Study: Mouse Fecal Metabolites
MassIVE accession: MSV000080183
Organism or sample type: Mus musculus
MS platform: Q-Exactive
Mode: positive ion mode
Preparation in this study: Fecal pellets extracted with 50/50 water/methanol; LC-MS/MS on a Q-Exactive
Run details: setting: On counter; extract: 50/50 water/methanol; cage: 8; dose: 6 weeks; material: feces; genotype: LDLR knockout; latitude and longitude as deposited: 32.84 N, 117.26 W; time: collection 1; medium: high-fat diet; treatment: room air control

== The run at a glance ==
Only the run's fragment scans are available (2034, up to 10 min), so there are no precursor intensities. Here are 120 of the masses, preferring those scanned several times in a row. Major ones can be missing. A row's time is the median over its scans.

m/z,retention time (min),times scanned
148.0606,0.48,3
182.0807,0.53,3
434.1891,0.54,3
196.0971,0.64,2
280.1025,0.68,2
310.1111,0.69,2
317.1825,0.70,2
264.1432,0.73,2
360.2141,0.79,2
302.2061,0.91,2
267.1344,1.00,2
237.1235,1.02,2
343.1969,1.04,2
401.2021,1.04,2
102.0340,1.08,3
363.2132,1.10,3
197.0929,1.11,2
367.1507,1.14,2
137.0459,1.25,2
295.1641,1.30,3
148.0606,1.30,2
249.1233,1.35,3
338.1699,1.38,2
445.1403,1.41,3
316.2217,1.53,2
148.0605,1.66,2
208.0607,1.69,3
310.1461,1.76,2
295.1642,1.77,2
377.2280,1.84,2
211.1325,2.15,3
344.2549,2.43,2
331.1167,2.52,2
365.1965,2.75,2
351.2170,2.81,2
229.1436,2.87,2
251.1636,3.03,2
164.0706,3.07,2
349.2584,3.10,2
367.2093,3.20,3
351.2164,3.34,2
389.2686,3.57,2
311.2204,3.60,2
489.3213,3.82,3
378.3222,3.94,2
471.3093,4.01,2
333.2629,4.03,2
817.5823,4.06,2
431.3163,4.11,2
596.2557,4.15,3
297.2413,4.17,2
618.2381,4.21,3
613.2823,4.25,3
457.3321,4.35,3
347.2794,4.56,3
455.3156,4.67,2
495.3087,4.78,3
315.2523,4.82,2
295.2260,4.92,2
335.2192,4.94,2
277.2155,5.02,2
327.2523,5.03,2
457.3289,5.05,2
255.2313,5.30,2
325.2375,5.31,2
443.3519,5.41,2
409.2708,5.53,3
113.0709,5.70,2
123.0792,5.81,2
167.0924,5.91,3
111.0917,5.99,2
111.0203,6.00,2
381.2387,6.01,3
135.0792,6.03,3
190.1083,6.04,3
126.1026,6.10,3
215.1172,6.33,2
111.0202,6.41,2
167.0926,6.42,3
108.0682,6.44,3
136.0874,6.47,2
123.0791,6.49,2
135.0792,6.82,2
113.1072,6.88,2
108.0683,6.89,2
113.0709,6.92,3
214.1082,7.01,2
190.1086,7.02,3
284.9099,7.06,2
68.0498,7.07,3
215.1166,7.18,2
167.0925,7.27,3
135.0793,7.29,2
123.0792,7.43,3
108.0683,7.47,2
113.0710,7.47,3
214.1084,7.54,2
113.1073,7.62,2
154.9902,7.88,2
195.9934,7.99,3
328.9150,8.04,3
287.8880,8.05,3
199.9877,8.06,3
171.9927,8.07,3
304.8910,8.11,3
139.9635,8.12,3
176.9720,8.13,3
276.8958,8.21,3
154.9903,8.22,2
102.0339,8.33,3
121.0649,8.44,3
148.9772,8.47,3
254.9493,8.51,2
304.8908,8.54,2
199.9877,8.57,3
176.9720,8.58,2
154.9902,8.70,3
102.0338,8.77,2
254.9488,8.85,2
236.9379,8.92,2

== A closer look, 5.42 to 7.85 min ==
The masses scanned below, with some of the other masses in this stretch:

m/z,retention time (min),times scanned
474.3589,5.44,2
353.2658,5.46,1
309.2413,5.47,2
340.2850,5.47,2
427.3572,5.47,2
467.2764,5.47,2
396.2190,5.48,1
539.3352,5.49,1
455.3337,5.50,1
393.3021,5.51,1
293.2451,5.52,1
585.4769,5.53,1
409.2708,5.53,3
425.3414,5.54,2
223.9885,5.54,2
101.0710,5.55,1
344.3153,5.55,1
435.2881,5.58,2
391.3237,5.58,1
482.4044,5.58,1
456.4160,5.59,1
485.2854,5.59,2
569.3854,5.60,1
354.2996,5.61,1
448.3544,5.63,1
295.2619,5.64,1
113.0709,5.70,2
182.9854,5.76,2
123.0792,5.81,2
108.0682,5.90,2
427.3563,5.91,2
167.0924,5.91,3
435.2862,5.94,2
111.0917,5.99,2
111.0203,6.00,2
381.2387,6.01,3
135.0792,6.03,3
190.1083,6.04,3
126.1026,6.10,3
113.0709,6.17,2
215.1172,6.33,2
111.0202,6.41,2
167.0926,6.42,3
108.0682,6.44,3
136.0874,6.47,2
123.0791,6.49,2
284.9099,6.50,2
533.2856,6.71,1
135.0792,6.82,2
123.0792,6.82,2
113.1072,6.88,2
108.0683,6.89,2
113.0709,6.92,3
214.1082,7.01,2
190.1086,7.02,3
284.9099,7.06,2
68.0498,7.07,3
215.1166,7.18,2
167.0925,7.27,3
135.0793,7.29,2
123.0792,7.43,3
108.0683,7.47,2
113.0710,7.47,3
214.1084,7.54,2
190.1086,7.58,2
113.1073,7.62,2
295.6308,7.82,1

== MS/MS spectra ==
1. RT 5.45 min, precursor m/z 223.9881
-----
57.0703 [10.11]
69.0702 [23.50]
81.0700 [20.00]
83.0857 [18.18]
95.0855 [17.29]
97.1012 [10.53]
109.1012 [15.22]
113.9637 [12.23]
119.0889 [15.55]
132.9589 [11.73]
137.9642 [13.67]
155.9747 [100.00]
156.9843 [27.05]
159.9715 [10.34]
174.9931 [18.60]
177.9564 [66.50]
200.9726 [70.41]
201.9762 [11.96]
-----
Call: Likely inorganic or metal-containing ion. (p = 0.80)

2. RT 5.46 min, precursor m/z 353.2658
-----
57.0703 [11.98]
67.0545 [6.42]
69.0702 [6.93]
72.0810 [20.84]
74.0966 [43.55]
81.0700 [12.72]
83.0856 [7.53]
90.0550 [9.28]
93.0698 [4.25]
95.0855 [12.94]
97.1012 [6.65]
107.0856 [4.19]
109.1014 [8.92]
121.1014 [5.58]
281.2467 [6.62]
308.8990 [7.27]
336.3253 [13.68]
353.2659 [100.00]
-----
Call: Small ions: 121.1014 C9H13+, 109.1014 C8H13+, 107.0856 C8H11+, 97.1012 C7H13+, 95.0855 C7H11+, 93.0698 C7H9+, 90.0550 C3H8NO2+, 83.0856 C6H11+, 81.0700 C6H9+, 74.0966 C4H12N+, 72.0810 C4H10N+, 69.0702 C5H9+, 67.0545 C5H7+, 57.0703 C4H9+. Formula: undetermined. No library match.

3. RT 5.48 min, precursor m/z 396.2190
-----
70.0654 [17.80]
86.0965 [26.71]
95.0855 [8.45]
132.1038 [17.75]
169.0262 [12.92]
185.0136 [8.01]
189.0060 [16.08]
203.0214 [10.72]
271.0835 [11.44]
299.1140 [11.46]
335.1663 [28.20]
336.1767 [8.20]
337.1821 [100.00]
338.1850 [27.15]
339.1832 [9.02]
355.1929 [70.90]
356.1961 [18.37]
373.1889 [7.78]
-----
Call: Small ions: 95.0855 C7H11+, 86.0965 C5H12N+, 70.0654 C4H8N+. Formula: undetermined. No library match.

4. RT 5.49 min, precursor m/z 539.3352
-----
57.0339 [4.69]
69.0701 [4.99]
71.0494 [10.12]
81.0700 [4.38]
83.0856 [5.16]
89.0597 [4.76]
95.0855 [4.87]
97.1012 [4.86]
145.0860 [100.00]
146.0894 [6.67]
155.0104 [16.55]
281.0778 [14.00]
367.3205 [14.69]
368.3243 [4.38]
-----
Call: Ion formula probably C26H52O9P+.
Annotated peaks: 57.0339 = C3H5O+ | 69.0701 = C5H9+ | 71.0494 = C4H7O+ | 81.0700 = C6H9+ | 83.0856 = C6H11+ | 89.0597 = C4H9O2+ | 95.0855 = C7H11+ | 97.1012 = C7H13+ | 145.0860 = C7H13O3+ | 155.0104 = C3H8O5P+ | 281.0778 = C10H18O7P+ | 367.3205 = C23H43O3+

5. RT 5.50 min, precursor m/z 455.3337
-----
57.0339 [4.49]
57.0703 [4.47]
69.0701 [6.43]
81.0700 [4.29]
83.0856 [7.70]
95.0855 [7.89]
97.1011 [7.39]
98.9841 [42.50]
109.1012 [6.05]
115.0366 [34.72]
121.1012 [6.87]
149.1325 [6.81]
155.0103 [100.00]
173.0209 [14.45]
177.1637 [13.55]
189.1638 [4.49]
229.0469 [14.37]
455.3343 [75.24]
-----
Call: Ion formula probably C24H48NaO6+.

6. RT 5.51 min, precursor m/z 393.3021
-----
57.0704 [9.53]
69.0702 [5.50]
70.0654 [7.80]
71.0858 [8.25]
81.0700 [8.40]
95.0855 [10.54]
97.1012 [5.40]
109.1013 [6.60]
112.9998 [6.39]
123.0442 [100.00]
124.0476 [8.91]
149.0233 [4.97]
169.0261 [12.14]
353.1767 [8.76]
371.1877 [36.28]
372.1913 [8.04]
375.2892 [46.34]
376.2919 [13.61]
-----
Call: Likely formula C24H40O4 ([M+H]+, ion C24H41O4+). (p = 0.88).
Annotated peaks: 57.0704 = C4H9+ | 69.0702 = C5H9+ | 71.0858 = C5H11+ | 81.0700 = C6H9+ | 95.0855 = C7H11+ | 97.1012 = C7H13+ | 109.1013 = C8H13+ | 123.0442 = C7H7O2+ | 149.0233 = C8H5O3+ | 375.2892 = C24H39O3+ (loss of H2O)
Structure candidates for C24H40O4 [M+H]+, most likely first: 0.07 O=C(O)CCCCCCCCCCCCCCCCCc1cc(O)cc(O)c1 (in silico) | 0.06 Dihydromerulinic acid A, CCCCCCCCCCCCCCCCCc1cc(O)cc(O)c1C(=O)O | 0.03 18-(2,6-dihydroxyphenyl)octadecanoic acid, O=C(O)CCCCCCCCCCCCCCCCCc1c(O)cccc1O | 0.84 none of these

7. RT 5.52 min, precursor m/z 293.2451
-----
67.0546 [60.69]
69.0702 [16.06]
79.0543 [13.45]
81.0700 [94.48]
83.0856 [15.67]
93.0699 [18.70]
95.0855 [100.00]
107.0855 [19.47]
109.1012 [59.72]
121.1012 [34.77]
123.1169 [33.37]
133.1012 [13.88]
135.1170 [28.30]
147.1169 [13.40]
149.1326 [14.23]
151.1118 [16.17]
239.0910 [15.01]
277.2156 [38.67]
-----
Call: A weak lead: FA 18:3 methyl ester, C19H32O2, [M+H]+. A better scan would help confirm this. (p = 0.64).
Annotated peaks: 67.0546 = C5H7+ | 69.0702 = C5H9+ | 79.0543 = C6H7+ | 81.0700 = C6H9+ | 83.0856 = C6H11+ | 93.0699 = C7H9+ | 95.0855 = C7H11+ | 107.0855 = C8H11+ | 109.1012 = C8H13+ | 121.1012 = C9H13+ | 123.1169 = C9H15+ | 133.1012 = C10H13+ | 135.1170 = C10H15+ | 147.1169 = C11H15+ | 149.1326 = C11H17+ | 151.1118 = C10H15O+ | 277.2156 = C18H29O2+ (loss of CH4)

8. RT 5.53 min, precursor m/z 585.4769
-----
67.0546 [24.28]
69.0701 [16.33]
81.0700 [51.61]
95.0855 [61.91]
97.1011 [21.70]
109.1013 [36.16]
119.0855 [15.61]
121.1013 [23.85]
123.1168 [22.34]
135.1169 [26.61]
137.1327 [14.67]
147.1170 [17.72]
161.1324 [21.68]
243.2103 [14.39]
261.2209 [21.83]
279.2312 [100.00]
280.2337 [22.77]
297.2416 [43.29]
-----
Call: Ion formula probably C34H65O7+. A better scan would help confirm this. (p = 0.59).
Annotated peaks: 67.0546 = C5H7+ | 69.0701 = C5H9+ | 81.0700 = C6H9+ | 95.0855 = C7H11+ | 97.1011 = C7H13+ | 109.1013 = C8H13+ | 119.0855 = C9H11+ | 121.1013 = C9H13+ | 123.1168 = C9H15+ | 135.1169 = C10H15+ | 137.1327 = C10H17+ | 147.1170 = C11H15+ | 161.1324 = C12H17+ | 243.2103 = C18H27+ | 261.2209 = C18H29O+ | 279.2312 = C18H31O2+ | 297.2416 = C18H33O3+

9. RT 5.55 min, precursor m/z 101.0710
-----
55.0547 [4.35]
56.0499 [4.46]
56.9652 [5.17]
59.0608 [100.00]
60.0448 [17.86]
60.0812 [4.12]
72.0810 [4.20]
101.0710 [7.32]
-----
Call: Likely formula C4H8N2O ([M+H]+, ion C4H9N2O+). (p = 0.79).
Annotated peaks: 56.0499 = C3H6N+ (loss of CH3NO) | 59.0608 = C2H7N2+ (loss of C2H2O) | 60.0448 = C2H6NO+ (loss of C2H3N) | 101.0710 = C4H9N2O+ precursor
Structure candidates for C4H8N2O [M+H]+, most likely first: 0.19 N-(1-aminoethenyl)acetamide, C=C(N)NC(C)=O | 0.07 N-(methyliminomethyl)acetamide, CN=CNC(C)=O | 0.74 none of these

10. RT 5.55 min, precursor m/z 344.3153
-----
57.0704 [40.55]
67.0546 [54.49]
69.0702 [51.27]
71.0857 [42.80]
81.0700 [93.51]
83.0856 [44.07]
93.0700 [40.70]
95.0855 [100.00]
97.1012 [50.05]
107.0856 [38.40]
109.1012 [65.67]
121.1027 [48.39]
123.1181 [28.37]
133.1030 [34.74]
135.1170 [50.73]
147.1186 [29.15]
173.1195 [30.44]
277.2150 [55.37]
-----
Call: Ion formula probably C20H42NO3+. (p = 0.78).
Annotated peaks: 57.0704 = C4H9+ | 67.0546 = C5H7+ | 69.0702 = C5H9+ | 71.0857 = C5H11+ | 81.0700 = C6H9+ | 83.0856 = C6H11+ | 93.0700 = C7H9+ | 95.0855 = C7H11+ | 97.1012 = C7H13+ | 107.0856 = C8H11+ | 109.1012 = C8H13+ | 123.1181 = C9H15+ | 135.1170 = C10H15+

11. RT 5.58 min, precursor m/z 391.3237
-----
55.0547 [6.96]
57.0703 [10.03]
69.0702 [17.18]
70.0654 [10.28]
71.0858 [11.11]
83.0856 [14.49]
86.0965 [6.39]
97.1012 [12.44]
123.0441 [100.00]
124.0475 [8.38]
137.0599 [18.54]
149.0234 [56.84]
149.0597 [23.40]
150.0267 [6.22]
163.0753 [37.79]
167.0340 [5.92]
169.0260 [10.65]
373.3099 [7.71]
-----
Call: Small ions: 97.1012 C7H13+, 86.0965 C5H12N+, 83.0856 C6H11+, 71.0858 C5H11+, 70.0654 C4H8N+, 69.0702 C5H9+, 57.0703 C4H9+, 55.0547 C4H7+. Formula: undetermined. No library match.

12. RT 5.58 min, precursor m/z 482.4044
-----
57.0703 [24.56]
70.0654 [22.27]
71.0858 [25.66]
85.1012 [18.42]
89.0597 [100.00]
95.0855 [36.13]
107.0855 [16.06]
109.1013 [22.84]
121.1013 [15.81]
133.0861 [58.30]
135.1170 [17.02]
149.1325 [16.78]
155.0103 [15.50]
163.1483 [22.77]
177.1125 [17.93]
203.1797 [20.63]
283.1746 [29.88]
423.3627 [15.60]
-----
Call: Ion formula C25H56NO7+; adduct and structure open. A better scan would help confirm this. (p = 0.96).
Annotated peaks: 57.0703 = C4H9+ | 71.0858 = C5H11+ | 85.1012 = C6H13+ | 95.0855 = C7H11+ | 107.0855 = C8H11+ | 109.1013 = C8H13+ | 121.1013 = C9H13+ | 135.1170 = C10H15+ | 149.1325 = C11H17+ | 163.1483 = C12H19+ | 203.1797 = C15H23+ | 283.1746 = C12H27O7+

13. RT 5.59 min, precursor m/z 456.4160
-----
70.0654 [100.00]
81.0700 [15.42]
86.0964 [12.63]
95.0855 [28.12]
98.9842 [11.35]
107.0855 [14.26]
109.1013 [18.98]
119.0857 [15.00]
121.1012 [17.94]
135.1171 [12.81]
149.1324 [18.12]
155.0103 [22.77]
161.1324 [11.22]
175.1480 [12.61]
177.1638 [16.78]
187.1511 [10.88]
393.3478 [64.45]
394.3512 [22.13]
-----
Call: Small ions: 161.1324 C12H17+, 149.1324 C11H17+, 135.1171 C10H15+, 121.1012 C9H13+, 119.0857 C9H11+, 109.1013 C8H13+, 107.0855 C8H11+, 95.0855 C7H11+, 86.0964 C5H12N+, 81.0700 C6H9+, 70.0654 C4H8N+. Ranked ion formulas (unconfirmed): C26H54N3O3+, score 0.11. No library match.

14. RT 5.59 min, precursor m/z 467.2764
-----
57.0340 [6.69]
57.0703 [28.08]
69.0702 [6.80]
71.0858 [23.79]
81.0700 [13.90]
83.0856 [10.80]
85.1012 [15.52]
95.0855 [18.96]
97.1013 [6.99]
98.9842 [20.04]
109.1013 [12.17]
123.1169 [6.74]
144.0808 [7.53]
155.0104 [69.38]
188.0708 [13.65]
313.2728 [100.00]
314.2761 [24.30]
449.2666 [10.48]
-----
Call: Ion formula probably C22H44O8P+. (p = 0.68).
Annotated peaks: 57.0340 = C3H5O+ | 57.0703 = C4H9+ | 69.0702 = C5H9+ | 71.0858 = C5H11+ | 81.0700 = C6H9+ | 83.0856 = C6H11+ | 85.1012 = C6H13+ | 95.0855 = C7H11+ | 97.1013 = C7H13+ | 98.9842 = H4O4P+ | 109.1013 = C8H13+ | 123.1169 = C9H15+ | 155.0104 = C3H8O5P+ | 313.2728 = C19H37O3+ | 449.2666 = C22H42O7P+ (loss of H2O)

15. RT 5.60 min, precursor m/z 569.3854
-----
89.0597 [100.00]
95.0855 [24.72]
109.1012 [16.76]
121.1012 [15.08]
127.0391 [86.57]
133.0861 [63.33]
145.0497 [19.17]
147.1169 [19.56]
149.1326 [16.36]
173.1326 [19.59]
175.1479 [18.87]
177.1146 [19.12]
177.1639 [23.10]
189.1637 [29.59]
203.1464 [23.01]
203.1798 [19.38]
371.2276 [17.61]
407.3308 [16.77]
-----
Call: Ion formula probably C35H53O6+. (p = 0.74).
Annotated peaks: 95.0855 = C7H11+ | 109.1012 = C8H13+ | 121.1012 = C9H13+ | 127.0391 = C6H7O3+ | 145.0497 = C6H9O4+ | 147.1169 = C11H15+ | 149.1326 = C11H17+ | 173.1326 = C13H17+ | 175.1479 = C13H19+ | 177.1639 = C13H21+ | 189.1637 = C14H21+ | 203.1798 = C15H23+ | 407.3308 = C29H43O+

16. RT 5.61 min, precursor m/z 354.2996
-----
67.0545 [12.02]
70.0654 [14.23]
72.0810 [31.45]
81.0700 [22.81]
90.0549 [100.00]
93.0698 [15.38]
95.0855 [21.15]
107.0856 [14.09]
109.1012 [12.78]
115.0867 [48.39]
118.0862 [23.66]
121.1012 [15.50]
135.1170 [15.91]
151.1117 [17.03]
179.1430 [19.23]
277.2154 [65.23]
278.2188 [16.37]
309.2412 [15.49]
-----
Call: Likely formula C21H39NO3 ([M+H]+, ion C21H40NO3+). (p = 0.97).
Annotated peaks: 67.0545 = C5H7+ | 70.0654 = C4H8N+ | 72.0810 = C4H10N+ | 81.0700 = C6H9+ | 90.0549 = C3H8NO2+ | 93.0698 = C7H9+ | 95.0855 = C7H11+ | 107.0856 = C8H11+ | 109.1012 = C8H13+ | 118.0862 = C5H12NO2+ | 121.1012 = C9H13+ | 135.1170 = C10H15+ | 151.1117 = C10H15O+ | 179.1430 = C12H19O+ | 277.2154 = C18H29O2+ | 309.2412 = C19H33O3+ (loss of C2H7N)

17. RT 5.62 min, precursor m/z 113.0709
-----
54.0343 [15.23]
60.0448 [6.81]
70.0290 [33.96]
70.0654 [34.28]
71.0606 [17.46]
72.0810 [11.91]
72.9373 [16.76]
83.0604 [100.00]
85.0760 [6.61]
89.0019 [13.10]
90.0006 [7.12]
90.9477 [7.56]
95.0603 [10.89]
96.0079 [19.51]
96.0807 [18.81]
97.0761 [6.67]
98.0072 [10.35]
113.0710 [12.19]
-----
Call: Likely formula C5H8N2O ([M+H]+, ion C5H9N2O+). (p = 0.77).
Annotated peaks: 54.0343 = C3H4N+ (loss of C2H5NO) | 60.0448 = C2H6NO+ (loss of C3H3N) | 70.0290 = C3H4NO+ (loss of C2H5N) | 70.0654 = C4H8N+ (loss of HNCO) | 71.0606 = C3H7N2+ (loss of C2H2O) | 83.0604 = C4H7N2+ (loss of CH2O) | 85.0760 = C4H9N2+ (loss of CO) | 95.0603 = C5H7N2+ (loss of H2O) | 113.0710 = C5H9N2O+ precursor

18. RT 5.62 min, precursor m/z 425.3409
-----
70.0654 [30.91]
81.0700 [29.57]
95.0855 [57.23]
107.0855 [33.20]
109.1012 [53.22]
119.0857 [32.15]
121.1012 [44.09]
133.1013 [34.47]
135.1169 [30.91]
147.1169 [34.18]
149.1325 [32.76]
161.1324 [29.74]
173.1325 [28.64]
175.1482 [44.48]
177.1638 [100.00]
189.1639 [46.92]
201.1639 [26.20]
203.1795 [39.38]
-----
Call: Small ions: 173.1325 C13H17+, 161.1324 C12H17+, 149.1325 C11H17+, 147.1169 C11H15+, 135.1169 C10H15+, 133.1013 C10H13+, 121.1012 C9H13+, 119.0857 C9H11+, 109.1012 C8H13+, 107.0855 C8H11+, 95.0855 C7H11+, 81.0700 C6H9+, 70.0654 C4H8N+. Formula: undetermined. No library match.

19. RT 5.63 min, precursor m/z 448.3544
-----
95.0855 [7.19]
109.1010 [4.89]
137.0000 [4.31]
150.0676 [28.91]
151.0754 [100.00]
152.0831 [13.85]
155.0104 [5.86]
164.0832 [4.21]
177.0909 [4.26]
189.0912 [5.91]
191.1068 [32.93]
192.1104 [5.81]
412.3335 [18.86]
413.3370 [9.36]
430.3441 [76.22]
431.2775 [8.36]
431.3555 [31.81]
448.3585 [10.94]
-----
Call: Mass differences fit H2O to 430.3441, 2 H2O to 412.3335. Small ions: 95.0855 C7H11+. Ranked ion formulas (unconfirmed): C26H46N3O3+, score 0.39; C24H51NO4P+, score 0.32. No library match.

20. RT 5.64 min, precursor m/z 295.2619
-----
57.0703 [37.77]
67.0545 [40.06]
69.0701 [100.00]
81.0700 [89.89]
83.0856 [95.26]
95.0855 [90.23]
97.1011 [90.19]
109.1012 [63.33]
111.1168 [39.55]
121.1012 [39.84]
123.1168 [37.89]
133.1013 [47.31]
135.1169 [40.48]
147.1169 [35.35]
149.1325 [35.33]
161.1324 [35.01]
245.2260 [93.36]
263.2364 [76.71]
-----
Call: A weak lead: FA 18:1;O methyl ester, C19H36O3, [M+H-H2O]+. (p = 0.66).
Annotated peaks: 57.0703 = C4H9+ | 67.0545 = C5H7+ | 69.0701 = C5H9+ | 81.0700 = C6H9+ | 83.0856 = C6H11+ | 95.0855 = C7H11+ | 97.1011 = C7H13+ | 109.1012 = C8H13+ | 111.1168 = C8H15+ | 121.1012 = C9H13+ | 123.1168 = C9H15+ | 133.1013 = C10H13+ | 135.1169 = C10H15+ | 147.1169 = C11H15+ | 149.1325 = C11H17+ | 161.1324 = C12H17+ | 245.2260 = C18H29+ | 263.2364 = C18H31O+ (loss of CH4O)

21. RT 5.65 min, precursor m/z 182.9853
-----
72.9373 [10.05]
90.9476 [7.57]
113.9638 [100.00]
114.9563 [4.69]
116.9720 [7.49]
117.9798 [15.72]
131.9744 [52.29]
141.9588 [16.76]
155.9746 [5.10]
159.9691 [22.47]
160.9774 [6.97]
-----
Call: Likely inorganic or metal-containing ion. (p = 0.80)

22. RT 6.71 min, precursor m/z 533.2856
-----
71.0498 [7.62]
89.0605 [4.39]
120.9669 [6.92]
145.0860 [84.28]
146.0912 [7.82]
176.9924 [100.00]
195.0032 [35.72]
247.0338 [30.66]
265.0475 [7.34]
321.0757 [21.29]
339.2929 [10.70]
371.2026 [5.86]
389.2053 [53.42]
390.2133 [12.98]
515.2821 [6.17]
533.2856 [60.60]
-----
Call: Ion formula probably C24H47NaO9P+.
Annotated peaks: 71.0498 = C4H7O+ | 89.0605 = C4H9O2+ | 145.0860 = C7H13O3+ | 176.9924 = C3H7NaO5P+ | 195.0032 = C3H9NaO6P+ | 247.0338 = C7H13NaO6P+ | 389.2053 = C17H35NaO6P+ | 533.2856 = C24H47NaO9P+ precursor

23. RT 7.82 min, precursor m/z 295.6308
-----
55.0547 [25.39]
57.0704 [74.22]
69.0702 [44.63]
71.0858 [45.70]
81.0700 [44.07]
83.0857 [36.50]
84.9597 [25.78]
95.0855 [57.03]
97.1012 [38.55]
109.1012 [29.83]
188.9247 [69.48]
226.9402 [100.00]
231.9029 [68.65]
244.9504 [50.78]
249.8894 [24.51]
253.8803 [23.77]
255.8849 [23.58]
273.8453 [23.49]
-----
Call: Small ions: 95.0855 C7H11+, 83.0857 C6H11+, 81.0700 C6H9+, 71.0858 C5H11+, 69.0702 C5H9+, 57.0704 C4H9+, 55.0547 C4H7+. Formula: undetermined. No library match.

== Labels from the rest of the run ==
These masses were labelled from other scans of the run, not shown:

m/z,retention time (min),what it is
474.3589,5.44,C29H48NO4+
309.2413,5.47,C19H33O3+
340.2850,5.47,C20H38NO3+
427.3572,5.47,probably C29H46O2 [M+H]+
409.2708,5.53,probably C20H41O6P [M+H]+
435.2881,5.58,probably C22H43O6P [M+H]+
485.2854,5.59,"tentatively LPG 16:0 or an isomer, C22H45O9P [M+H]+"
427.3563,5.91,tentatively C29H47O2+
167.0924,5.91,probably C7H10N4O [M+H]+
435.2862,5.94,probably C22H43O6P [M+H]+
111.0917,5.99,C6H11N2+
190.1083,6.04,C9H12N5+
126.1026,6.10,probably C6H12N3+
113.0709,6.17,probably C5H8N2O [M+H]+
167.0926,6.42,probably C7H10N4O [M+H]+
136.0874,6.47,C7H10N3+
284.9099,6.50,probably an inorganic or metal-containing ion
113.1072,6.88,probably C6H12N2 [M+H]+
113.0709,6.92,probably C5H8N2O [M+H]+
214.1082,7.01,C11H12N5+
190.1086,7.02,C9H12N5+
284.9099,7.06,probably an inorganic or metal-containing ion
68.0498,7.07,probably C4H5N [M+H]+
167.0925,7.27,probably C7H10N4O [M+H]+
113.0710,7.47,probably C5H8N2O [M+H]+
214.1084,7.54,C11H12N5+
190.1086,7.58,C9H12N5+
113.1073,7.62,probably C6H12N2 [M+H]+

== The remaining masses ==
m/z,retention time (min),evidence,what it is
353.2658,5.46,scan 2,unassigned
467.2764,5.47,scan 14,tentatively C22H44O8P+
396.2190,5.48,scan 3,unassigned
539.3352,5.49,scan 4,tentatively C26H52O9P+
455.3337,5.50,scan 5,tentatively C24H48NaO6+
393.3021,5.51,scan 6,probably C24H40O4 [M+H]+
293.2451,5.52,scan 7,"tentatively FA 18:3 methyl ester, C19H32O2 [M+H]+"
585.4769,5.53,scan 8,tentatively C34H65O7+
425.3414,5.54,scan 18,unassigned
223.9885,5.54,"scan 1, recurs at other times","probably an inorganic or metal-containing ion (perhaps background, or a peak's tail)"
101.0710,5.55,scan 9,probably C4H8N2O [M+H]+
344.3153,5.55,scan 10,tentatively C20H42NO3+
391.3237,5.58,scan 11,unassigned
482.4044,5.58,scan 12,probably C25H56NO7+
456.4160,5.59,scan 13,unassigned
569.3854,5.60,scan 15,tentatively C35H53O6+
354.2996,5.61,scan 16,probably C21H39NO3 [M+H]+
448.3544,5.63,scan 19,unassigned
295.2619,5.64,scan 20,"tentatively FA 18:1;O methyl ester, C19H36O3 [M+H-H2O]+"
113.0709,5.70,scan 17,probably C5H8N2O [M+H]+
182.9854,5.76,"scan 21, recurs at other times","probably an inorganic or metal-containing ion (perhaps background, or a peak's tail)"
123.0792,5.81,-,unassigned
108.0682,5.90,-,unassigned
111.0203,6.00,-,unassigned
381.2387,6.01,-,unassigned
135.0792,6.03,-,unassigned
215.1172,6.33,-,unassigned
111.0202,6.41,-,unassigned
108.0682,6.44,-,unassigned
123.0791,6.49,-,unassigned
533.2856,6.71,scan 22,tentatively C24H47NaO9P+
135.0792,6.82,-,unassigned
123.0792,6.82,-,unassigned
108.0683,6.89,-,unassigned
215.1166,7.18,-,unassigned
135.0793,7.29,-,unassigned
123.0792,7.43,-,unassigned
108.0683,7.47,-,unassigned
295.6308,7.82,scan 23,unassigned